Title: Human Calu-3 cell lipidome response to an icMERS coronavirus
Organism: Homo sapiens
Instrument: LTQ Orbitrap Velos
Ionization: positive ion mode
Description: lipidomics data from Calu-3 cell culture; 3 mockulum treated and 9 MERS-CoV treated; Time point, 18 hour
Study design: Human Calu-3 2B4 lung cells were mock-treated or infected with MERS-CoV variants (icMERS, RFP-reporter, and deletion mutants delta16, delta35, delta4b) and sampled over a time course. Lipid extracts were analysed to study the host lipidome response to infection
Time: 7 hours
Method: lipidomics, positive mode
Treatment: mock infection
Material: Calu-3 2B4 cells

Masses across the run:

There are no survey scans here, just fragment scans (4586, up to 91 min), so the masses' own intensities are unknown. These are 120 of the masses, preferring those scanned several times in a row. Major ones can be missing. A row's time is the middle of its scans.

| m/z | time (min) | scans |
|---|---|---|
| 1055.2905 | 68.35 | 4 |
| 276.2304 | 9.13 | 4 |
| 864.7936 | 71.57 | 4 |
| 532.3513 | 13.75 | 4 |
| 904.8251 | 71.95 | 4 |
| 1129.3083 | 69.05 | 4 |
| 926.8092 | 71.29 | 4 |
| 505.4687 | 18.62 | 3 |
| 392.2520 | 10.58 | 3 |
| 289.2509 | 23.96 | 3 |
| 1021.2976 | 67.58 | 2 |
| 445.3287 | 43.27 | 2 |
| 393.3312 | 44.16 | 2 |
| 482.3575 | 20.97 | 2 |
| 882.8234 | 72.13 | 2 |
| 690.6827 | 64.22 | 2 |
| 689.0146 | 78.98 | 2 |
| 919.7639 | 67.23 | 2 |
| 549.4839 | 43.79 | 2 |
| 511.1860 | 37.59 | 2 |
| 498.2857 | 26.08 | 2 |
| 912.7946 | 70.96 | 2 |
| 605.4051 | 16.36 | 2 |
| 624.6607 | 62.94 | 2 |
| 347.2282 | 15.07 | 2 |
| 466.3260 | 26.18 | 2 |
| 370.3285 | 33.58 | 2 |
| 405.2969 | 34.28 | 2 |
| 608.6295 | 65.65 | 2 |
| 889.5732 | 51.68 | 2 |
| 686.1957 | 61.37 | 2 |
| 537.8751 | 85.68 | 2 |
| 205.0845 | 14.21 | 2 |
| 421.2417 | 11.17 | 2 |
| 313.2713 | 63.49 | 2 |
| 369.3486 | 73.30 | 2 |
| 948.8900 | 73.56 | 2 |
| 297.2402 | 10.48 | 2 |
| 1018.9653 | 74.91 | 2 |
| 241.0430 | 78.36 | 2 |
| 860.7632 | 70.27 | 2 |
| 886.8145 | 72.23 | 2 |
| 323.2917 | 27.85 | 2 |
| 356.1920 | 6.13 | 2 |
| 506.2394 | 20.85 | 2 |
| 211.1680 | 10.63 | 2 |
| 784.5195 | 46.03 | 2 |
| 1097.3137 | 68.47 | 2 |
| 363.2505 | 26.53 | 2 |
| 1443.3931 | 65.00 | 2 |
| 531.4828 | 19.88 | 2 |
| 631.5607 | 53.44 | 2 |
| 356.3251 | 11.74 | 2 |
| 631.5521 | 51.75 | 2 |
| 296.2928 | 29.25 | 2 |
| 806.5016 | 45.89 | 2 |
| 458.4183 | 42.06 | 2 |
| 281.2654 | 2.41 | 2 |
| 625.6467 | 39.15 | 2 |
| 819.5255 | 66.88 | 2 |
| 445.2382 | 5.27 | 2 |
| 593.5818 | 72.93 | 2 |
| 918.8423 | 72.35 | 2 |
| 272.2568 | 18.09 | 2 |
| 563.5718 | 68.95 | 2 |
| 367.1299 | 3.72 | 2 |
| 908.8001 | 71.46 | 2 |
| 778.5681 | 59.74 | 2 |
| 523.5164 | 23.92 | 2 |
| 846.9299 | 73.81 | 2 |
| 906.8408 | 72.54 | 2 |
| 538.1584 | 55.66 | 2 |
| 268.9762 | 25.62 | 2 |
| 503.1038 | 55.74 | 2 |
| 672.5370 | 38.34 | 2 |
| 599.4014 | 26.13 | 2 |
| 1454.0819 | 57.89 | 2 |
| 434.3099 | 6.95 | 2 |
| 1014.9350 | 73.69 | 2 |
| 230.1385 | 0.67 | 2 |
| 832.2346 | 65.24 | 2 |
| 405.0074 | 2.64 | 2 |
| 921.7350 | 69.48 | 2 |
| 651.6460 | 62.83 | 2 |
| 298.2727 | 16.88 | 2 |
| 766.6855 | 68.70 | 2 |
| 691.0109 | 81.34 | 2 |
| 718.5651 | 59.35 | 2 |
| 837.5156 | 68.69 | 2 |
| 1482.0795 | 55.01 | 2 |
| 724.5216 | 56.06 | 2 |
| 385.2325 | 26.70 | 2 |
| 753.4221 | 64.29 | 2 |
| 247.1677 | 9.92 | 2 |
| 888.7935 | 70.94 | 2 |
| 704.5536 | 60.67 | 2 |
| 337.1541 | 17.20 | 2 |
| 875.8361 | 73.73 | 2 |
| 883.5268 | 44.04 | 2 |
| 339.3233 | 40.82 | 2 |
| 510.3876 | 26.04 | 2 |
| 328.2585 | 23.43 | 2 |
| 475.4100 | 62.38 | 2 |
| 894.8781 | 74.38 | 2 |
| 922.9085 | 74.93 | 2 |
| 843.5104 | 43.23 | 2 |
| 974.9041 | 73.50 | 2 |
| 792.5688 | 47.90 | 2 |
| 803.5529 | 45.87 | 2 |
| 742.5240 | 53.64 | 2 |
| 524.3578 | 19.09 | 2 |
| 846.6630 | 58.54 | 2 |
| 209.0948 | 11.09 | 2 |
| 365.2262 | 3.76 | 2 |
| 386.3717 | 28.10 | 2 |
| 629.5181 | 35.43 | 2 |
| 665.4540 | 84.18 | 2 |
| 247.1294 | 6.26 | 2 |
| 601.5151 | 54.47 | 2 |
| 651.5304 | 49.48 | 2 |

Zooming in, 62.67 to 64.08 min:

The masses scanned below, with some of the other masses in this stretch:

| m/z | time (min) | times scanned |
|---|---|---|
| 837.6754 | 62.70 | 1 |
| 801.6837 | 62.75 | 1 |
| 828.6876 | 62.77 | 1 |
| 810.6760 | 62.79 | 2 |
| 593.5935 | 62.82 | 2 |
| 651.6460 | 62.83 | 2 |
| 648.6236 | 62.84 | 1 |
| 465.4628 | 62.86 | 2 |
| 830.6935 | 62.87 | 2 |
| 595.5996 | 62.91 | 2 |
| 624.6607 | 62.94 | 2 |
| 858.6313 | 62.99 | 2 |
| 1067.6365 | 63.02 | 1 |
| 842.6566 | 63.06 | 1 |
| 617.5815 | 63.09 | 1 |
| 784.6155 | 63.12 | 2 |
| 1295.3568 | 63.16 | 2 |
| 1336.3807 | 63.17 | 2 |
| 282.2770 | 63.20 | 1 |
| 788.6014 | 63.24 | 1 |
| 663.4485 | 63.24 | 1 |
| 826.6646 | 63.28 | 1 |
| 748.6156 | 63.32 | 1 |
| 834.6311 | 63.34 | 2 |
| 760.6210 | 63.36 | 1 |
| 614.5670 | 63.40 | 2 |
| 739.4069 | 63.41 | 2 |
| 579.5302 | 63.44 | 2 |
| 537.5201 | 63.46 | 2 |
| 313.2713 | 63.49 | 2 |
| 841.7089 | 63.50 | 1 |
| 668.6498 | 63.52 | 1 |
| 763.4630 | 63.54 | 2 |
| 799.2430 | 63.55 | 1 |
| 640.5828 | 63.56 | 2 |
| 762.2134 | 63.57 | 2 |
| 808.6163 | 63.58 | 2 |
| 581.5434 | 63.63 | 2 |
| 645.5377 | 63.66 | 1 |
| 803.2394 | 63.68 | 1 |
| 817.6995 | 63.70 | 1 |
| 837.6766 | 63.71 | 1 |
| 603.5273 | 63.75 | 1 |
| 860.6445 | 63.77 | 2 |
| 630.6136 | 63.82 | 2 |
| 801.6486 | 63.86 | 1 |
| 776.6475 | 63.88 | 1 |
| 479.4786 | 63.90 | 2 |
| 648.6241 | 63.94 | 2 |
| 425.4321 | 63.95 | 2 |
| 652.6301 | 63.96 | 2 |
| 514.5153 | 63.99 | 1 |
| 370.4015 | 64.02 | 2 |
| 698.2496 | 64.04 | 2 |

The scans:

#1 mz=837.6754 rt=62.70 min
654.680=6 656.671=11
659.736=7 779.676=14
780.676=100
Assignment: Ion formula C47H95N2NaO6P+; adduct and structure open. This scan alone may not settle the call.

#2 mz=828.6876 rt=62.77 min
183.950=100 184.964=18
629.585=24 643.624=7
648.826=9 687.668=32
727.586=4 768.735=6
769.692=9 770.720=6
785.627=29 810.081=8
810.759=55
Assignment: Tentative composition C48H94NO9+. This scan alone may not settle the call. Some main peaks are unassigned, so the spectrum may be mixed.

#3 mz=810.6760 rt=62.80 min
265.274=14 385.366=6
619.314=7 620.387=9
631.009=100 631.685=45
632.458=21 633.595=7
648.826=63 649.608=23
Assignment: Tentative composition C48H92NO8+. Some main peaks are unassigned, so the spectrum may be mixed.

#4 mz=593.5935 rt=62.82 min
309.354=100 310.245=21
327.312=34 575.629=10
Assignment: Ion formula C38H77N2O2+; adduct and structure open. This scan alone may not settle the call.

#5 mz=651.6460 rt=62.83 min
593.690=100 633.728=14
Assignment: Likely inorganic or metal-containing ion. This scan alone may not settle the call.

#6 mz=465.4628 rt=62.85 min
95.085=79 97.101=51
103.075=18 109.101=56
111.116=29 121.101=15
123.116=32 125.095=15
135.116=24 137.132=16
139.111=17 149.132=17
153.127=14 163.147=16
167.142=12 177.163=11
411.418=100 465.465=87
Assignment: Tentative composition C31H61O2+. Another ion of the same compound would help confirm this.
Peak formulas, by exact mass: 95.085 C7H11+ | 97.101 C7H13+ | 103.075 C5H11O2+ | 109.101 C8H13+ | 111.116 C8H15+ | 121.101 C9H13+ | 123.116 C9H15+ | 125.095 C8H13O+ | 135.116 C10H15+ | 137.132 C10H17+ | 139.111 C9H15O+ | 149.132 C11H17+ | 153.127 C10H17O+ | 163.147 C12H19+ | 167.142 C11H19O+ | 177.163 C13H21+ | 411.418 C27H55O2+ (loss of C4H6) | 465.465 precursor

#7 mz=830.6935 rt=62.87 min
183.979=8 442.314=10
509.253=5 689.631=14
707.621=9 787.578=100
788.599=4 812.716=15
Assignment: Ion formula C48H97NO7P+; adduct and structure open. This scan alone may not settle the call. Some main peaks are unassigned, so the spectrum may be mixed.

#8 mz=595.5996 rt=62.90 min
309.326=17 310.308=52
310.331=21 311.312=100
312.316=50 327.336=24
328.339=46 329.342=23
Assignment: Tentative composition C38H77N2O2+. What was isolated is the M+2 isotope of that ion.

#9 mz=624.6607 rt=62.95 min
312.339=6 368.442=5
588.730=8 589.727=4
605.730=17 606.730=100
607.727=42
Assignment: Tentative composition C41H86NO2+. This scan alone may not settle the call.

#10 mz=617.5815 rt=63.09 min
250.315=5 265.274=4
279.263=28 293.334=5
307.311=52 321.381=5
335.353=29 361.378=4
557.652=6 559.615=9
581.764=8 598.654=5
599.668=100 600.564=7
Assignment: Tentative composition C41H77O3+. This scan alone may not settle the call.

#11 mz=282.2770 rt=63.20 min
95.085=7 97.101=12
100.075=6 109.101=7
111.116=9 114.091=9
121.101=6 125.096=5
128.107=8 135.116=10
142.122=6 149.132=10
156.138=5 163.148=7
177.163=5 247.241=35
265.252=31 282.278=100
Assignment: A weak lead: FA 18:1 amide, C18H35NO, [M+H]+.
Peak formulas, by exact mass: 95.085 C7H11+ (loss of C11H25NO) | 97.101 C7H13+ (loss of C11H23NO) | 100.075 C5H10NO+ (loss of C13H26) | 109.101 C8H13+ (loss of C10H23NO) | 111.116 C8H15+ (loss of C10H21NO) | 114.091 C6H12NO+ (loss of C12H24) | 121.101 C9H13+ | 125.096 C8H13O+ (loss of C10H23N) | 128.107 C7H14NO+ (loss of C11H22) | 135.116 C10H15+ | 142.122 C8H16NO+ (loss of C10H20) | 149.132 C11H17+ | 156.138 C9H18NO+ (loss of C9H18) | 247.241 C18H31+ (loss of H2O + NH3) | 265.252 C18H33O+ (loss of NH3) | 282.278 precursor

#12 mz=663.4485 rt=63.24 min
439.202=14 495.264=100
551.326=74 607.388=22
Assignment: [M+H]+ of C42H63O4P; probably Tris(2,4-di-tert-butylphenyl)phosphate, CC(C)(C)c1ccc(OP(=O)(Oc2ccc(C(C)(C)C)cc2C(C)(C)C)Oc2ccc(C(C)(C)C)cc2C(C)(C)C)c(C(C)(C)C)c1 or a near isomer. Class: Organic phosphoric acids and derivatives.
Peak formulas, by exact mass: 439.202 C26H32O4P+ | 495.264 C30H40O4P+ (loss of C12H24) | 551.326 C34H48O4P+ (loss of C8H16) | 607.388 C38H56O4P+ (loss of C4H8)
Chance of each structure for C42H63O4P [M+H]+: Tris(2,4-di-tert-butylphenyl)phosphate, CC(C)(C)c1ccc(OP(=O)(Oc2ccc(C(C)(C)C)cc2C(C)(C)C)Oc2ccc(C(C)(C)C)cc2C(C)(C)C)c(C(C)(C)C)c1: 0.40 | tris(3,5-ditert-butylphenyl) phosphate, CC(C)(C)c1cc(OP(=O)(Oc2cc(C(C)(C)C)cc(C(C)(C)C)c2)Oc2cc(C(C)(C)C)cc(C(C)(C)C)c2)cc(C(C)(C)C)c1: 0.04 | something else: 0.56

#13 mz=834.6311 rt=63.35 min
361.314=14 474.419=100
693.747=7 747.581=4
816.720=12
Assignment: Ion formula C49H89NO7P+; adduct and structure open. This scan alone may not settle the call.

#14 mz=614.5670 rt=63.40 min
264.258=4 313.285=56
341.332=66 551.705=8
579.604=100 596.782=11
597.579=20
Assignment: Tentative composition C37H76NO5+. This scan alone may not settle the call. Some main peaks are unassigned, so the spectrum may be mixed.

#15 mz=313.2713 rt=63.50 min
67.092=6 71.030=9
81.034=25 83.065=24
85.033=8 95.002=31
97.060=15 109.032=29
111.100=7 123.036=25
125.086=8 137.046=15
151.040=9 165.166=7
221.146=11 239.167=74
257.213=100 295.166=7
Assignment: Ion formula C19H37O3+; adduct and structure open. This scan alone may not settle the call. Some main peaks are unassigned, so the spectrum may be mixed.

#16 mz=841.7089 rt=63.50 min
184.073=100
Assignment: SM 44:2;O2, C49H97N2O6P, [M+H]+; sphingomyelin by its class-specific fragments. Sum composition; the individual chains are not resolved.
Peak formulas, by exact mass: 184.073 C5H15NO4P+

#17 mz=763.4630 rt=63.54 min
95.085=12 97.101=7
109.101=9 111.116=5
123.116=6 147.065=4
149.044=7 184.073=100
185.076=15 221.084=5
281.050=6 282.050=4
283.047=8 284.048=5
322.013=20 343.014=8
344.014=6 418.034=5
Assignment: Fragments with one fitting formula: 149.044 C5H9O5+, 123.116 C9H15+, 111.116 C8H15+, 109.101 C8H13+, 97.101 C7H13+, 95.085 C7H11+. No confident formula. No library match.

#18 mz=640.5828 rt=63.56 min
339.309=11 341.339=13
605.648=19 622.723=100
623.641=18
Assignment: Tentative composition C39H78NO5+. This scan alone may not settle the call. Some main peaks are unassigned, so the spectrum may be mixed.

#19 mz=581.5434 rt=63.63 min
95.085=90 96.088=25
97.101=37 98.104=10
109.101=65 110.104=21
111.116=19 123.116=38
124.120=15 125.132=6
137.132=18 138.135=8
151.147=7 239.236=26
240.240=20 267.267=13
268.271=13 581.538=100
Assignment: Fragments with one fitting formula: 151.147 C11H19+, 137.132 C10H17+, 125.132 C9H17+, 123.116 C9H15+, 111.116 C8H15+, 109.101 C8H13+, 97.101 C7H13+, 95.085 C7H11+. No confident formula. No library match.

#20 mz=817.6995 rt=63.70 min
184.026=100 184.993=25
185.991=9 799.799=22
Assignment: Tentative composition C47H96N2O6P+. What was isolated is the M+2 isotope of that ion.

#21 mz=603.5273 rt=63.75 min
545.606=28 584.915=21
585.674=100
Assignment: Tentative composition C37H72NaO4+. This scan alone may not settle the call.

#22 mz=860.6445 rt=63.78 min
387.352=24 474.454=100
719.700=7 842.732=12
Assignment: Ion formula C51H91NO7P+; adduct and structure open. This scan alone may not settle the call.

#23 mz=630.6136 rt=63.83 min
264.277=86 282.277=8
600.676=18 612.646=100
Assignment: Tentative composition C42H80NO2+. This scan alone may not settle the call. Some main peaks are unassigned, so the spectrum may be mixed.

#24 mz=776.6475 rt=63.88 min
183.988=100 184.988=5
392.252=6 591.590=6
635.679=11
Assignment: Tentative composition C44H91NO7P+. This scan alone may not settle the call.

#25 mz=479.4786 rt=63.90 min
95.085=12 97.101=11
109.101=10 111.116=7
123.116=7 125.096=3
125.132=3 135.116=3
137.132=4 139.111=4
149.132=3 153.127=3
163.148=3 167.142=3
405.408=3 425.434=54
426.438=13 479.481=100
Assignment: Tentative composition C32H63O2+.
Peak formulas, by exact mass: 95.085 C7H11+ | 97.101 C7H13+ | 109.101 C8H13+ | 111.116 C8H15+ | 123.116 C9H15+ | 125.096 C8H13O+ | 125.132 C9H17+ | 135.116 C10H15+ | 137.132 C10H17+ | 139.111 C9H15O+ | 149.132 C11H17+ | 153.127 C10H17O+ | 163.148 C12H19+ | 167.142 C11H19O+ | 405.408 C28H53O+ (loss of C4H10O) | 425.434 C28H57O2+ (loss of C4H6) | 479.481 precursor

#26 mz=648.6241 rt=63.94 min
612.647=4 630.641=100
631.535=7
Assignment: Likely inorganic or metal-containing ion.

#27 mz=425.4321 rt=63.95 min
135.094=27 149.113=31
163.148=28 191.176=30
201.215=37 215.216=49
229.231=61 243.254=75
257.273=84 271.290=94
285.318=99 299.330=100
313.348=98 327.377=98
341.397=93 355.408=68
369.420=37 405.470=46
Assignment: Tentative composition C28H57O2+. Some main peaks are unassigned, so the spectrum may be mixed.

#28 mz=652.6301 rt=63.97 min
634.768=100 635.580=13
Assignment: Likely inorganic or metal-containing ion.

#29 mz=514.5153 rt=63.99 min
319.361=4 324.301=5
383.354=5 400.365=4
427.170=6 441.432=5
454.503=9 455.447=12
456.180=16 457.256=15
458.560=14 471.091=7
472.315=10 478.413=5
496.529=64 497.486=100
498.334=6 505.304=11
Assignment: Tentative composition C32H68NO3+. This scan alone may not settle the call.

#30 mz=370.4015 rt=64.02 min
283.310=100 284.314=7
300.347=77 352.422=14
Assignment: Ion formula C24H52NO+; adduct and structure open. This scan alone may not settle the call. Some main peaks are unassigned, so the spectrum may be mixed.

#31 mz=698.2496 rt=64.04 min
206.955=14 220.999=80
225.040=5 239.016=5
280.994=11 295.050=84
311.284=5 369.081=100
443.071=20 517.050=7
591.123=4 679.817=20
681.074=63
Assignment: Likely siloxane background ion. This scan alone may not settle the call.

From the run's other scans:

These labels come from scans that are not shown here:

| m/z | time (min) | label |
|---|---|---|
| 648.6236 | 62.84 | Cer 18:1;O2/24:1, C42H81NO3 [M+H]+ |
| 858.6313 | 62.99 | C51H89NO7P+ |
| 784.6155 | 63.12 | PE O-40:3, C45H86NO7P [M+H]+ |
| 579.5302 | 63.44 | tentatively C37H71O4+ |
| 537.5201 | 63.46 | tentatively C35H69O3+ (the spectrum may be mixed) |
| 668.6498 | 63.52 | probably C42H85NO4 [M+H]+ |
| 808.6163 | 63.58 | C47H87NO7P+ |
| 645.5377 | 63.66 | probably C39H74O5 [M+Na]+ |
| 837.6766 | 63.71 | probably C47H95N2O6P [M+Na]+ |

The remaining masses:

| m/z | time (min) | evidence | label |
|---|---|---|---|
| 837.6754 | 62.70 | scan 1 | probably C47H95N2NaO6P+ |
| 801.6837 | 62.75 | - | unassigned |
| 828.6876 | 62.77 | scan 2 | tentatively C48H94NO9+ (the spectrum may be mixed) |
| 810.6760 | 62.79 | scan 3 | tentatively C48H92NO8+ (the spectrum may be mixed) |
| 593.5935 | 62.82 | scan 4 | probably C38H77N2O2+ |
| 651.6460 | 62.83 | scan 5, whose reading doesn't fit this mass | unassigned |
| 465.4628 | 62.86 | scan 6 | tentatively C31H61O2+ |
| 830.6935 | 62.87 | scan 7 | probably C48H97NO7P+ (the spectrum may be mixed) |
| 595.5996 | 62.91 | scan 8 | perhaps an isotope peak of C38H77N2O2+ |
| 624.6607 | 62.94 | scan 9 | tentatively C41H86NO2+ |
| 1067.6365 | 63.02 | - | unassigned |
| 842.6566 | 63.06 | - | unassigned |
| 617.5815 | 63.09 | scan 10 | tentatively C41H77O3+ |
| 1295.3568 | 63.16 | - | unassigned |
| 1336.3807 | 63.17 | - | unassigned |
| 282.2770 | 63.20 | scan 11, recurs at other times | tentatively FA 18:1 amide, C18H35NO [M+H]+, usually a lab contaminant (perhaps background, or a peak's tail) |
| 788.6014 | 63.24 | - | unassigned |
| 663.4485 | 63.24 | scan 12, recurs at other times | likely Tris(2,4-di-tert-butylphenyl)phosphate or an isomer, C42H63O4P [M+H]+, usually a lab contaminant (perhaps background, or a peak's tail) |
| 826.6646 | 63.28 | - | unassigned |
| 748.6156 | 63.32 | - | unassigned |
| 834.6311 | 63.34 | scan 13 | probably C49H89NO7P+ |
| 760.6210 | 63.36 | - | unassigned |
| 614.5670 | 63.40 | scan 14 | tentatively C37H76NO5+ (the spectrum may be mixed) |
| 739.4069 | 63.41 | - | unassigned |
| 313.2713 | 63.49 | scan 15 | probably C19H37O3+ (the spectrum may be mixed) |
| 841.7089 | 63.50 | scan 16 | SM 44:2;O2, C49H97N2O6P [M+H]+ |
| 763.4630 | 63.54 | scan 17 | unassigned |
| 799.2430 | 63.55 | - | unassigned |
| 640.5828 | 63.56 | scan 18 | tentatively C39H78NO5+ (the spectrum may be mixed) |
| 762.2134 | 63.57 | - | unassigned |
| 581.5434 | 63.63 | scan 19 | unassigned |
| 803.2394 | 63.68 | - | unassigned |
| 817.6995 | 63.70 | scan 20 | perhaps an isotope peak of C47H96N2O6P+ |
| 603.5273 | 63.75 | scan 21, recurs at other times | tentatively C37H72NaO4+ (perhaps background, or a peak's tail) |
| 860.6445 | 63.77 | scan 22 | probably C51H91NO7P+ |
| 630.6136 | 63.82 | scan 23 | tentatively C42H80NO2+ (the spectrum may be mixed) |
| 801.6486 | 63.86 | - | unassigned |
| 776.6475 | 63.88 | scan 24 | tentatively C44H91NO7P+ |
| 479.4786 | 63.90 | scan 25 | tentatively C32H63O2+ |
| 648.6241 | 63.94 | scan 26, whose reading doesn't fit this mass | unassigned |
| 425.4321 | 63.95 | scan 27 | tentatively C28H57O2+ (the spectrum may be mixed) |
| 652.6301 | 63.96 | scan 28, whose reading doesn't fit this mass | unassigned |
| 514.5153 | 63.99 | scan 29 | tentatively C32H68NO3+ |
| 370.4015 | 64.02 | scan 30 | probably C24H52NO+ (the spectrum may be mixed) |
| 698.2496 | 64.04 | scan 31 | probably a siloxane background ion |